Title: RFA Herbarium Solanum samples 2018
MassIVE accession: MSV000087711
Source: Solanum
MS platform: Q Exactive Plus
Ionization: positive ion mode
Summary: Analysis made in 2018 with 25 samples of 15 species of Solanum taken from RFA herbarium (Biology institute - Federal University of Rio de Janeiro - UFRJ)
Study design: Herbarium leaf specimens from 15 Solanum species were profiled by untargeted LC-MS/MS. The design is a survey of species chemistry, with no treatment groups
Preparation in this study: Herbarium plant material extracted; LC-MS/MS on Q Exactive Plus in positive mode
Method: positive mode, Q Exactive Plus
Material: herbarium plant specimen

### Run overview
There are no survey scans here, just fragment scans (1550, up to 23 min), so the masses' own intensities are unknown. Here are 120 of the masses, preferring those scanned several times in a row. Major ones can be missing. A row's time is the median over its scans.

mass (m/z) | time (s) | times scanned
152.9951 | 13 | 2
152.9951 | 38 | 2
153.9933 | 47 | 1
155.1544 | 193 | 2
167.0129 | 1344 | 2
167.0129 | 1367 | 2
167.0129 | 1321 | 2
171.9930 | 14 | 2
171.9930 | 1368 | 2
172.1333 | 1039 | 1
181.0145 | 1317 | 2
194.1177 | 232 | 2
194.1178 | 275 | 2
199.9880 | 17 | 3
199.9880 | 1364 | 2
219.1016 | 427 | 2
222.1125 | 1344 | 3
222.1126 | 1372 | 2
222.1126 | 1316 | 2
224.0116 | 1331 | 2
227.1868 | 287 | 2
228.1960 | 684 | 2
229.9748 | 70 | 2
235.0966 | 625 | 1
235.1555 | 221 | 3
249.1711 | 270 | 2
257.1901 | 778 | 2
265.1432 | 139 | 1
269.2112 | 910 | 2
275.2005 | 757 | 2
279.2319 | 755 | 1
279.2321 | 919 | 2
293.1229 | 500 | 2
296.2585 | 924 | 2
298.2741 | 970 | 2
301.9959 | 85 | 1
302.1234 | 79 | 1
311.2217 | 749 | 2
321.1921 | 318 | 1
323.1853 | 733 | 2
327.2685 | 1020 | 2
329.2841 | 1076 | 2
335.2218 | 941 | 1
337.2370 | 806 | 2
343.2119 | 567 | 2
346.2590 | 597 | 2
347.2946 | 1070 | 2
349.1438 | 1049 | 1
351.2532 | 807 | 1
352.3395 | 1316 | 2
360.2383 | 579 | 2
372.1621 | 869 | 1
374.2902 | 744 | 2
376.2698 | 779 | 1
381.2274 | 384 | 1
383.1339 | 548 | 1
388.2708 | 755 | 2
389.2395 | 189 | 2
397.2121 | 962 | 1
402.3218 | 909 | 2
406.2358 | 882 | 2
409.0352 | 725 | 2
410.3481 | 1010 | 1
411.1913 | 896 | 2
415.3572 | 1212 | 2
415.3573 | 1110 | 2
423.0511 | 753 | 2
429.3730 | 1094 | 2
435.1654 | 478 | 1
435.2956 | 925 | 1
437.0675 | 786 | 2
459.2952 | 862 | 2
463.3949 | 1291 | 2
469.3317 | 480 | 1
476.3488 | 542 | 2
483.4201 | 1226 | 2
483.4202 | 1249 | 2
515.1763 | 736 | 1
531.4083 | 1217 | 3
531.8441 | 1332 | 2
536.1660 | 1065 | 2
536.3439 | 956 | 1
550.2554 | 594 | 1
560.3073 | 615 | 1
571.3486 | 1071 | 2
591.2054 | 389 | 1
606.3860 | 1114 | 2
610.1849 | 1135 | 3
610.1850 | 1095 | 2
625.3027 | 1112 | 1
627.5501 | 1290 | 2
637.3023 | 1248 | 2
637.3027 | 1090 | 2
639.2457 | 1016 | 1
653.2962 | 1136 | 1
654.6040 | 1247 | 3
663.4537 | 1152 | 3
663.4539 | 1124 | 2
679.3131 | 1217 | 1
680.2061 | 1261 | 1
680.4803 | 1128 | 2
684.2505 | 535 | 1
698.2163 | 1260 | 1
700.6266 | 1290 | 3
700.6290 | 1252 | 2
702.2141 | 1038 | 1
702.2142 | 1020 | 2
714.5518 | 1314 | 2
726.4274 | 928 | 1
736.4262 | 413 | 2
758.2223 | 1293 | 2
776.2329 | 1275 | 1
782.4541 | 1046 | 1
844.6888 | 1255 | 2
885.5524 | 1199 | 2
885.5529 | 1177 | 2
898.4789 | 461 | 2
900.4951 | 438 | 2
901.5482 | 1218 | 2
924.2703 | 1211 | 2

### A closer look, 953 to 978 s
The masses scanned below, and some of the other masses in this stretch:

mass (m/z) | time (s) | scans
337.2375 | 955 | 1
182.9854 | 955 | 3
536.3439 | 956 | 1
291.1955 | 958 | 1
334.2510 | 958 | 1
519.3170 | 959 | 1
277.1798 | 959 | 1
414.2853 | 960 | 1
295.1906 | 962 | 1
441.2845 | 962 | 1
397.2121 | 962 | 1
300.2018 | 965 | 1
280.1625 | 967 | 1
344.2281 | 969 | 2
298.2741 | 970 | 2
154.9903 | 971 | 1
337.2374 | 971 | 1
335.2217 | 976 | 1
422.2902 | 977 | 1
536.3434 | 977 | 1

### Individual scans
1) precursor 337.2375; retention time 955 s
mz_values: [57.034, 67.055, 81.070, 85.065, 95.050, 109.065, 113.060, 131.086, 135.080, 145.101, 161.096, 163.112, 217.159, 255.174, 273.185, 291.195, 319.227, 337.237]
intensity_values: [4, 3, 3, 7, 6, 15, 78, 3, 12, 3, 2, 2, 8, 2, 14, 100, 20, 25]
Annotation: The ion is C20H33O4+. Confidence 0.99.
Annotated peaks:
  57.034 C3H5O+
  85.065 C5H9O+
  95.050 C6H7O+
  109.065 C7H9O+
  113.060 C6H9O2+
  135.080 C9H11O+
  217.159 C15H21O+
  273.185 C18H25O2+
  291.195 C18H27O3+ (loss of C2H6O)
  319.227 C20H31O3+ (loss of H2O)
  337.237 C20H33O4+ (precursor)

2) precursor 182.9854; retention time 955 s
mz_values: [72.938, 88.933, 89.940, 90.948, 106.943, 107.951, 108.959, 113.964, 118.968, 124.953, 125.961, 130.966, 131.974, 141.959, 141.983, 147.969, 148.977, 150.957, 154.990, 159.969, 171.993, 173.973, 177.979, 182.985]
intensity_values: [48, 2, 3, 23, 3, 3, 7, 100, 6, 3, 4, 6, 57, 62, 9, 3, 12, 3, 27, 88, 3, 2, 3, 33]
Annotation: Reads as inorganic or metal-containing ion. Confidence 0.80.

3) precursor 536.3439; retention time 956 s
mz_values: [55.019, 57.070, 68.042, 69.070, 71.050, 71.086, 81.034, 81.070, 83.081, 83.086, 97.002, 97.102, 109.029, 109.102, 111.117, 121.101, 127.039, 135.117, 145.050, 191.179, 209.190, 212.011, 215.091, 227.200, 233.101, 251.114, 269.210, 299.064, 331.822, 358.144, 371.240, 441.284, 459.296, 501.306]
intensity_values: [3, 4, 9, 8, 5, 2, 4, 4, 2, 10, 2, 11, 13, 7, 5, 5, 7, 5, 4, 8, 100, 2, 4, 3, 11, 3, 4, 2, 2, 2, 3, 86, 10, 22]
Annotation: Best ion formula, uncertain: C26H50NO10+. This ion alone may not settle the call. Confidence 0.83.
Annotated peaks:
  69.070 C5H9+
  71.050 C4H7O+
  81.034 C5H5O+
  83.086 C6H11+
  97.102 C7H13+
  109.029 C6H5O2+
  109.102 C8H13+
  111.117 C8H15+
  121.101 C9H13+
  127.039 C6H7O3+
  135.117 C10H15+
  191.179 C14H23+
  209.190 C14H25O+
  215.091 C10H15O5+
  233.101 C10H17O6+
  441.284 C24H41O7+
  459.296 C24H43O8+ (loss of C2H7NO2)
  501.306 C26H45O9+ (loss of H2O + NH3)

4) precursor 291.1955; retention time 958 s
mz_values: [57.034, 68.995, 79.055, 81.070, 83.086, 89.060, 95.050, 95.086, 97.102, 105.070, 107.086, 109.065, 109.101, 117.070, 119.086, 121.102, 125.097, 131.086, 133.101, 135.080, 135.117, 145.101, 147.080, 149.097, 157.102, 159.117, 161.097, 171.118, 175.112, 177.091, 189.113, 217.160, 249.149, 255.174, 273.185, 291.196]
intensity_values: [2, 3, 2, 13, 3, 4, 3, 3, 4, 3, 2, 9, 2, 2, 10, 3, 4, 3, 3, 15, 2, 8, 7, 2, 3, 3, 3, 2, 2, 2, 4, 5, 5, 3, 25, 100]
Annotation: The ion is C18H27O3+. Confidence 1.00.
Annotated peaks:
  57.034 C3H5O+
  79.055 C6H7+
  81.070 C6H9+
  83.086 C6H11+
  95.050 C6H7O+
  95.086 C7H11+
  97.102 C7H13+
  105.070 C8H9+
  107.086 C8H11+
  109.065 C7H9O+
  109.101 C8H13+
  117.070 C9H9+
  119.086 C9H11+
  121.102 C9H13+
  125.097 C8H13O+
  131.086 C10H11+
  133.101 C10H13+
  135.080 C9H11O+
  135.117 C10H15+
  145.101 C11H13+
  147.080 C10H11O+
  149.097 C10H13O+
  157.102 C12H13+
  159.117 C12H15+
  161.097 C11H13O+
  171.118 C13H15+
  175.112 C12H15O+
  177.091 C11H13O2+
  217.160 C15H21O+ (loss of C3H6O2)
  249.149 C15H21O3+ (loss of C3H6)
  255.174 C18H23O+ (loss of 2 H2O)
  273.185 C18H25O2+ (loss of H2O)
  291.196 C18H27O3+ (precursor)

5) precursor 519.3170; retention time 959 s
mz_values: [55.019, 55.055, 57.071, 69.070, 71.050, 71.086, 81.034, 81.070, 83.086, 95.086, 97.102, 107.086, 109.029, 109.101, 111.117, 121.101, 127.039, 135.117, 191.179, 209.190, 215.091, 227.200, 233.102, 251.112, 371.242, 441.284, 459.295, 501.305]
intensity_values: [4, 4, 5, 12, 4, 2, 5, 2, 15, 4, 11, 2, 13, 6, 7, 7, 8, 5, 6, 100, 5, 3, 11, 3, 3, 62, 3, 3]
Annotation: Ion C26H47O10+, likely [M+H]+ of C26H46O10; structure open. Confidence 0.83.
Annotated peaks:
  55.019 C3H3O+
  57.071 C4H9+
  69.070 C5H9+
  71.050 C4H7O+
  81.034 C5H5O+
  83.086 C6H11+
  97.102 C7H13+
  109.029 C6H5O2+
  109.101 C8H13+
  111.117 C8H15+
  121.101 C9H13+
  127.039 C6H7O3+
  135.117 C10H15+
  191.179 C14H23+
  209.190 C14H25O+
  215.091 C10H15O5+
  233.102 C10H17O6+
  441.284 C24H41O7+ (loss of C2H6O3)

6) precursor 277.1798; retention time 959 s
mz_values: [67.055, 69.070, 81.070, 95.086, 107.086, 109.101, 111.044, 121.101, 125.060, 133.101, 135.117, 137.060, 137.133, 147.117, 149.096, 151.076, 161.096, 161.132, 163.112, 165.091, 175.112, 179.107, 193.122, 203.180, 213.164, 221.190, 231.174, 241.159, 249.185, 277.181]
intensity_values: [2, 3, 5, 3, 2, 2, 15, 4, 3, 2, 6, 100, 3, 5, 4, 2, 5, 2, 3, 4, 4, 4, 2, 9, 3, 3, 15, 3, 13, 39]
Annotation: The ion is C17H25O3+. Confidence 1.00.
Annotated peaks:
  81.070 C6H9+
  111.044 C6H7O2+
  135.117 C10H15+
  137.060 C8H9O2+
  147.117 C11H15+
  149.096 C10H13O+
  161.096 C11H13O+
  175.112 C12H15O+
  203.180 C15H23+ (loss of C2H2O3)
  231.174 C16H23O+ (loss of CH2O2)
  249.185 C16H25O2+ (loss of CO)
  277.181 C17H25O3+ (precursor)

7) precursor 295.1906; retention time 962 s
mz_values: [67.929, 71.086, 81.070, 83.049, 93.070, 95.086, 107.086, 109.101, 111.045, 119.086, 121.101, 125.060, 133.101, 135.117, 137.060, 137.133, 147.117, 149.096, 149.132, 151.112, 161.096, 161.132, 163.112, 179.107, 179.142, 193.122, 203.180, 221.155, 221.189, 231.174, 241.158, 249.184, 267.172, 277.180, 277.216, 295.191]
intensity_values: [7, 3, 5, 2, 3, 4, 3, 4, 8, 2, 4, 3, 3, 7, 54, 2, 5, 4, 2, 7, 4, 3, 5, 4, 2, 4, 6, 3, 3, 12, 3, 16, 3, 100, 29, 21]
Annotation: The ion is C17H27O4+. Confidence 0.99.
Annotated peaks:
  81.070 C6H9+
  111.045 C6H7O2+
  135.117 C10H15+
  137.060 C8H9O2+
  147.117 C11H15+
  151.112 C10H15O+
  163.112 C11H15O+
  193.122 C12H17O2+
  203.180 C15H23+ (loss of C2H4O4)
  231.174 C16H23O+ (loss of CH2O2 + H2O)
  277.180 C17H25O3+ (loss of H2O)
  295.191 C17H27O4+ (precursor)

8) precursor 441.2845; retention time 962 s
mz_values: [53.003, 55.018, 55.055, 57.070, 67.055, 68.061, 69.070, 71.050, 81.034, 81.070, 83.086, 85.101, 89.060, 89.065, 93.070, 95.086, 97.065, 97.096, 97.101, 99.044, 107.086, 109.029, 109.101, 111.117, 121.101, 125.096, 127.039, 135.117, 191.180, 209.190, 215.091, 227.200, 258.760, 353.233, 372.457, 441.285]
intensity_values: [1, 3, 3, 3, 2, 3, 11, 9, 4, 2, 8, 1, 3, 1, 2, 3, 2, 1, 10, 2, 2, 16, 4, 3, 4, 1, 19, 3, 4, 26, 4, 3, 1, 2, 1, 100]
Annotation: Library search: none. Formula: undetermined. Low-mass fragments fit 135.117 C10H15+, 127.039 C6H7O3+, 121.101 C9H13+, 111.117 C8H15+, 109.101 C8H13+, 109.029 C6H5O2+, 107.086 C8H11+, 99.044 C5H7O2+, 97.101 C7H13+, 97.065 C6H9O+, 95.086 C7H11+, 93.070 C7H9+, 89.060 C4H9O2+, 83.086 C6H11+, 81.070 C6H9+, 81.034 C5H5O+, 67.055 C5H7+.

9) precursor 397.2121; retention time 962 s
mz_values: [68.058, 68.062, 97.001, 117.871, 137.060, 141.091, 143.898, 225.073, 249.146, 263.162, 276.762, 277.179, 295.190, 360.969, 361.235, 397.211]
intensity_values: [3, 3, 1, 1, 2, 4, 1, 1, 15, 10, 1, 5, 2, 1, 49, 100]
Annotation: Ion C20H35ClNaO4+, likely [M+Na]+ of C20H35ClO4; structure open. Confidence 0.78.
Annotated peaks:
  137.060 C8H9O2+
  141.091 C8H13O2+
  249.146 C13H22NaO3+
  263.162 C14H24NaO3+
  361.235 C20H34NaO4+ (loss of HCl)
  397.211 C20H35ClNaO4+ (precursor)

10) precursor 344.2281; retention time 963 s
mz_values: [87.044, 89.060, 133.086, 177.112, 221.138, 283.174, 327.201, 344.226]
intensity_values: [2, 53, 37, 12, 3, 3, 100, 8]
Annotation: [M+NH4]+ of C14H30O8: heptaethylene glycol, OCCOCCOCCOCCOCCOCCOCCO. Confidence 0.94. Class: Organooxygen compounds.
Annotated peaks:
  89.060 C4H9O2+ (piece *CCOCCO)
  133.086 C6H13O3+ (piece *CCOCCOCCO)
  177.112 C8H17O4+ (piece *CCOCCOCCOCCO)
  327.201 C14H31O8+ (loss of NH3)
  344.226 C14H34NO8+ (precursor)
Possible structures for C14H30O8 [M+NH4]+ (probability):
  heptaethylene glycol, OCCOCCOCCOCCOCCOCCOCCO: 94%
  none of these: 6%

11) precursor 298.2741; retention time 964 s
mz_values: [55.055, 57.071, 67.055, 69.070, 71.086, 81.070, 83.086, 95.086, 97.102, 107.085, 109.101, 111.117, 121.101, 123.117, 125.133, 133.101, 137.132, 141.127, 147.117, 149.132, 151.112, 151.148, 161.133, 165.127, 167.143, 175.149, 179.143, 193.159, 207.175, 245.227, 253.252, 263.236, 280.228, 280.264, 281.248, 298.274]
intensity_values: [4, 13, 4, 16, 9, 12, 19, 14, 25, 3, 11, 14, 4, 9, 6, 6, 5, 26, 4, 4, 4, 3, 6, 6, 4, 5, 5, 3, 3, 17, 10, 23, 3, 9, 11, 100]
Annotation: The ion is C18H36NO2+. Confidence 1.00.
Annotated peaks:
  55.055 C4H7+
  57.071 C4H9+
  67.055 C5H7+
  69.070 C5H9+
  71.086 C5H11+
  81.070 C6H9+
  83.086 C6H11+
  95.086 C7H11+
  97.102 C7H13+
  107.085 C8H11+
  109.101 C8H13+
  111.117 C8H15+
  121.101 C9H13+
  123.117 C9H15+
  125.133 C9H17+
  133.101 C10H13+
  137.132 C10H17+
  141.127 C9H17O+
  147.117 C11H15+
  149.132 C11H17+
  151.112 C10H15O+
  151.148 C11H19+
  161.133 C12H17+
  167.143 C11H19O+
  245.227 C18H29+ (loss of 2 H2O + NH3)
  253.252 C17H33O+ (loss of CH3NO)
  280.264 C18H34NO+ (loss of H2O)
  281.248 C18H33O2+ (loss of NH3)
  298.274 C18H36NO2+ (precursor)

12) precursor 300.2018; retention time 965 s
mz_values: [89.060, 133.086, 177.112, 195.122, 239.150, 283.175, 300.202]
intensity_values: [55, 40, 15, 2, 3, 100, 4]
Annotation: [M+NH4]+ of C12H26O7: Hexaethylene glycol, OCCOCCOCCOCCOCCOCCO. Confidence 0.93. Class: Organooxygen compounds.
Annotated peaks:
  89.060 C4H9O2+ (piece *CCOCCO)
  133.086 C6H13O3+ (piece *CCOCCOCCO)
  283.175 C12H27O7+ (loss of NH3)
  300.202 C12H30NO7+ (precursor)
Possible structures for C12H26O7 [M+NH4]+ (probability):
  Hexaethylene glycol, OCCOCCOCCOCCOCCOCCO: 93%
  none of these: 7%

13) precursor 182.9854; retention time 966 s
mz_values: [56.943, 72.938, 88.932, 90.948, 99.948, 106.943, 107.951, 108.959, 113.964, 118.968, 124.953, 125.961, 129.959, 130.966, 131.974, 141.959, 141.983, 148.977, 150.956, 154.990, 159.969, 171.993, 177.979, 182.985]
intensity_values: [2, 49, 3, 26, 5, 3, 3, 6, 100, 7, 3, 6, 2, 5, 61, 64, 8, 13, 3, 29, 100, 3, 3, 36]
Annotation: Reads as inorganic or metal-containing ion. Confidence 0.80.

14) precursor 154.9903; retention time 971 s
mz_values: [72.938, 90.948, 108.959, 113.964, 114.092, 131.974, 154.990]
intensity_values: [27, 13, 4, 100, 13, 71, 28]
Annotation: Reads as inorganic or metal-containing ion. Confidence 0.80.

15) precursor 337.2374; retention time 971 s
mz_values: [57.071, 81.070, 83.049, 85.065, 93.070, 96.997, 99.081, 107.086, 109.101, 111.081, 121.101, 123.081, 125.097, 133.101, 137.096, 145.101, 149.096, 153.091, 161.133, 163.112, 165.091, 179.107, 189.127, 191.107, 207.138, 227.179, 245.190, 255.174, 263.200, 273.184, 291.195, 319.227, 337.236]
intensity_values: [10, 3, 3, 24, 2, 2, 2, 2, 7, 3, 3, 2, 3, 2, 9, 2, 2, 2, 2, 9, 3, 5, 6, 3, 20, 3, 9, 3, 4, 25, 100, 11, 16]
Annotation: The ion is C20H33O4+. Confidence 0.99.
Annotated peaks:
  57.071 C4H9+
  85.065 C5H9O+
  109.101 C8H13+
  137.096 C9H13O+
  163.112 C11H15O+
  179.107 C11H15O2+
  189.127 C13H17O+
  207.138 C13H19O2+
  245.190 C17H25O+ (loss of C3H8O3)
  263.200 C17H27O2+ (loss of C3H6O2)
  273.184 C18H25O2+
  291.195 C18H27O3+ (loss of C2H6O)
  319.227 C20H31O3+ (loss of H2O)
  337.236 C20H33O4+ (precursor)

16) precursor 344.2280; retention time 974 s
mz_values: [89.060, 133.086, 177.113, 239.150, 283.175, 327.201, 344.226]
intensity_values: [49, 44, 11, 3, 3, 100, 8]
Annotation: [M+NH4]+ of C14H30O8: heptaethylene glycol, OCCOCCOCCOCCOCCOCCOCCO. Confidence 0.94. Class: Organooxygen compounds.
Annotated peaks:
  89.060 C4H9O2+ (piece *CCOCCO)
  133.086 C6H13O3+ (piece *CCOCCOCCO)
  177.113 C8H17O4+ (piece *CCOCCOCCOCCO)
  327.201 C14H31O8+ (loss of NH3)
  344.226 C14H34NO8+ (precursor)
Possible structures for C14H30O8 [M+NH4]+ (probability):
  heptaethylene glycol, OCCOCCOCCOCCOCCOCCOCCO: 94%
  none of these: 6%

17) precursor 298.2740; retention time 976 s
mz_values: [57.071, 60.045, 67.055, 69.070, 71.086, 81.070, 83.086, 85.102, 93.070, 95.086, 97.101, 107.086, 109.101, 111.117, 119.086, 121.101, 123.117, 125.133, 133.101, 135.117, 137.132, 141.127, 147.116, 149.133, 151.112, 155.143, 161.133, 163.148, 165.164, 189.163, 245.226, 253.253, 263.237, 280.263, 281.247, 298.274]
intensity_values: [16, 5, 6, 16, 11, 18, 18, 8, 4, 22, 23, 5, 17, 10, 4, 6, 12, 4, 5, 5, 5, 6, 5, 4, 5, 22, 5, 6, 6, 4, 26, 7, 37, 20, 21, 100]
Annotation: The ion is C18H36NO2+. Confidence 1.00. Class: Fatty Acyls.
Annotated peaks:
  57.071 C4H9+
  60.045 C2H6NO+
  67.055 C5H7+
  69.070 C5H9+
  71.086 C5H11+
  81.070 C6H9+
  83.086 C6H11+
  85.102 C6H13+
  93.070 C7H9+
  95.086 C7H11+
  97.101 C7H13+
  107.086 C8H11+
  109.101 C8H13+
  111.117 C8H15+
  119.086 C9H11+
  121.101 C9H13+
  123.117 C9H15+
  125.133 C9H17+
  133.101 C10H13+
  135.117 C10H15+
  137.132 C10H17+
  141.127 C9H17O+
  147.116 C11H15+
  149.133 C11H17+
  151.112 C10H15O+
  155.143 C10H19O+
  161.133 C12H17+
  163.148 C12H19+
  165.164 C12H21+
  245.226 C18H29+ (loss of 2 H2O + NH3)
  253.253 C17H33O+ (loss of CH3NO)
  263.237 C18H31O+ (loss of H2O + NH3)
  280.263 C18H34NO+ (loss of H2O)
  298.274 C18H36NO2+ (precursor)
Possible structures for C18H35NO2 [M+H]+ (probability):
  CCCCCCCCCC(=O)CCCCCCCC(N)=O (in silico): 13%
  10-oxooctadecanamide, CCCCCCCCC(=O)CCCCCCCCC(N)=O: 3%
  none of these: 84%

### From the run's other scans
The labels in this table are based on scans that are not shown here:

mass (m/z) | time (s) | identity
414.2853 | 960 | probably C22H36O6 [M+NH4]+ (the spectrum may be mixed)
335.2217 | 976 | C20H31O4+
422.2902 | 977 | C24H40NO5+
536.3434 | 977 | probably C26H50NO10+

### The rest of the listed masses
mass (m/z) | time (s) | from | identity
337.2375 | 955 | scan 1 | C20H33O4+
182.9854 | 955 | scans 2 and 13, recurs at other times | probably an inorganic or metal-containing ion (perhaps background, or a peak's tail)
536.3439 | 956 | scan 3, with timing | probably [M+NH4]+ of the molecule that gives 519.3170 (C26H46O10)
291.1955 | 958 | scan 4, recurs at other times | C18H27O3+ (perhaps background, or a peak's tail)
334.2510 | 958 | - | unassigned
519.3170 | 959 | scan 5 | probably C26H46O10 [M+H]+
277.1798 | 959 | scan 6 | C17H25O3+
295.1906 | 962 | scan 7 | C17H27O4+
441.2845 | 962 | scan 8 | unassigned
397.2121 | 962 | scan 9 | probably C20H35ClO4 [M+Na]+
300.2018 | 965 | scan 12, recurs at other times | Hexaethylene glycol, C12H26O7 [M+NH4]+, usually a lab contaminant (perhaps background, or a peak's tail)
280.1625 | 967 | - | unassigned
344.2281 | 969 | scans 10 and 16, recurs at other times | heptaethylene glycol, C14H30O8 [M+NH4]+, usually a lab contaminant (perhaps background, or a peak's tail)
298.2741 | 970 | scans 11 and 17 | C18H36NO2+
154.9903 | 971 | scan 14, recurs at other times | probably an inorganic or metal-containing ion (perhaps background, or a peak's tail)
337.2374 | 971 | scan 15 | C20H33O4+

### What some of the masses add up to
- At 959 s, 2 masses probably come from one molecule, C26H46O10: 519.3170 [M+H]+ and 536.3439 [M+NH4]+.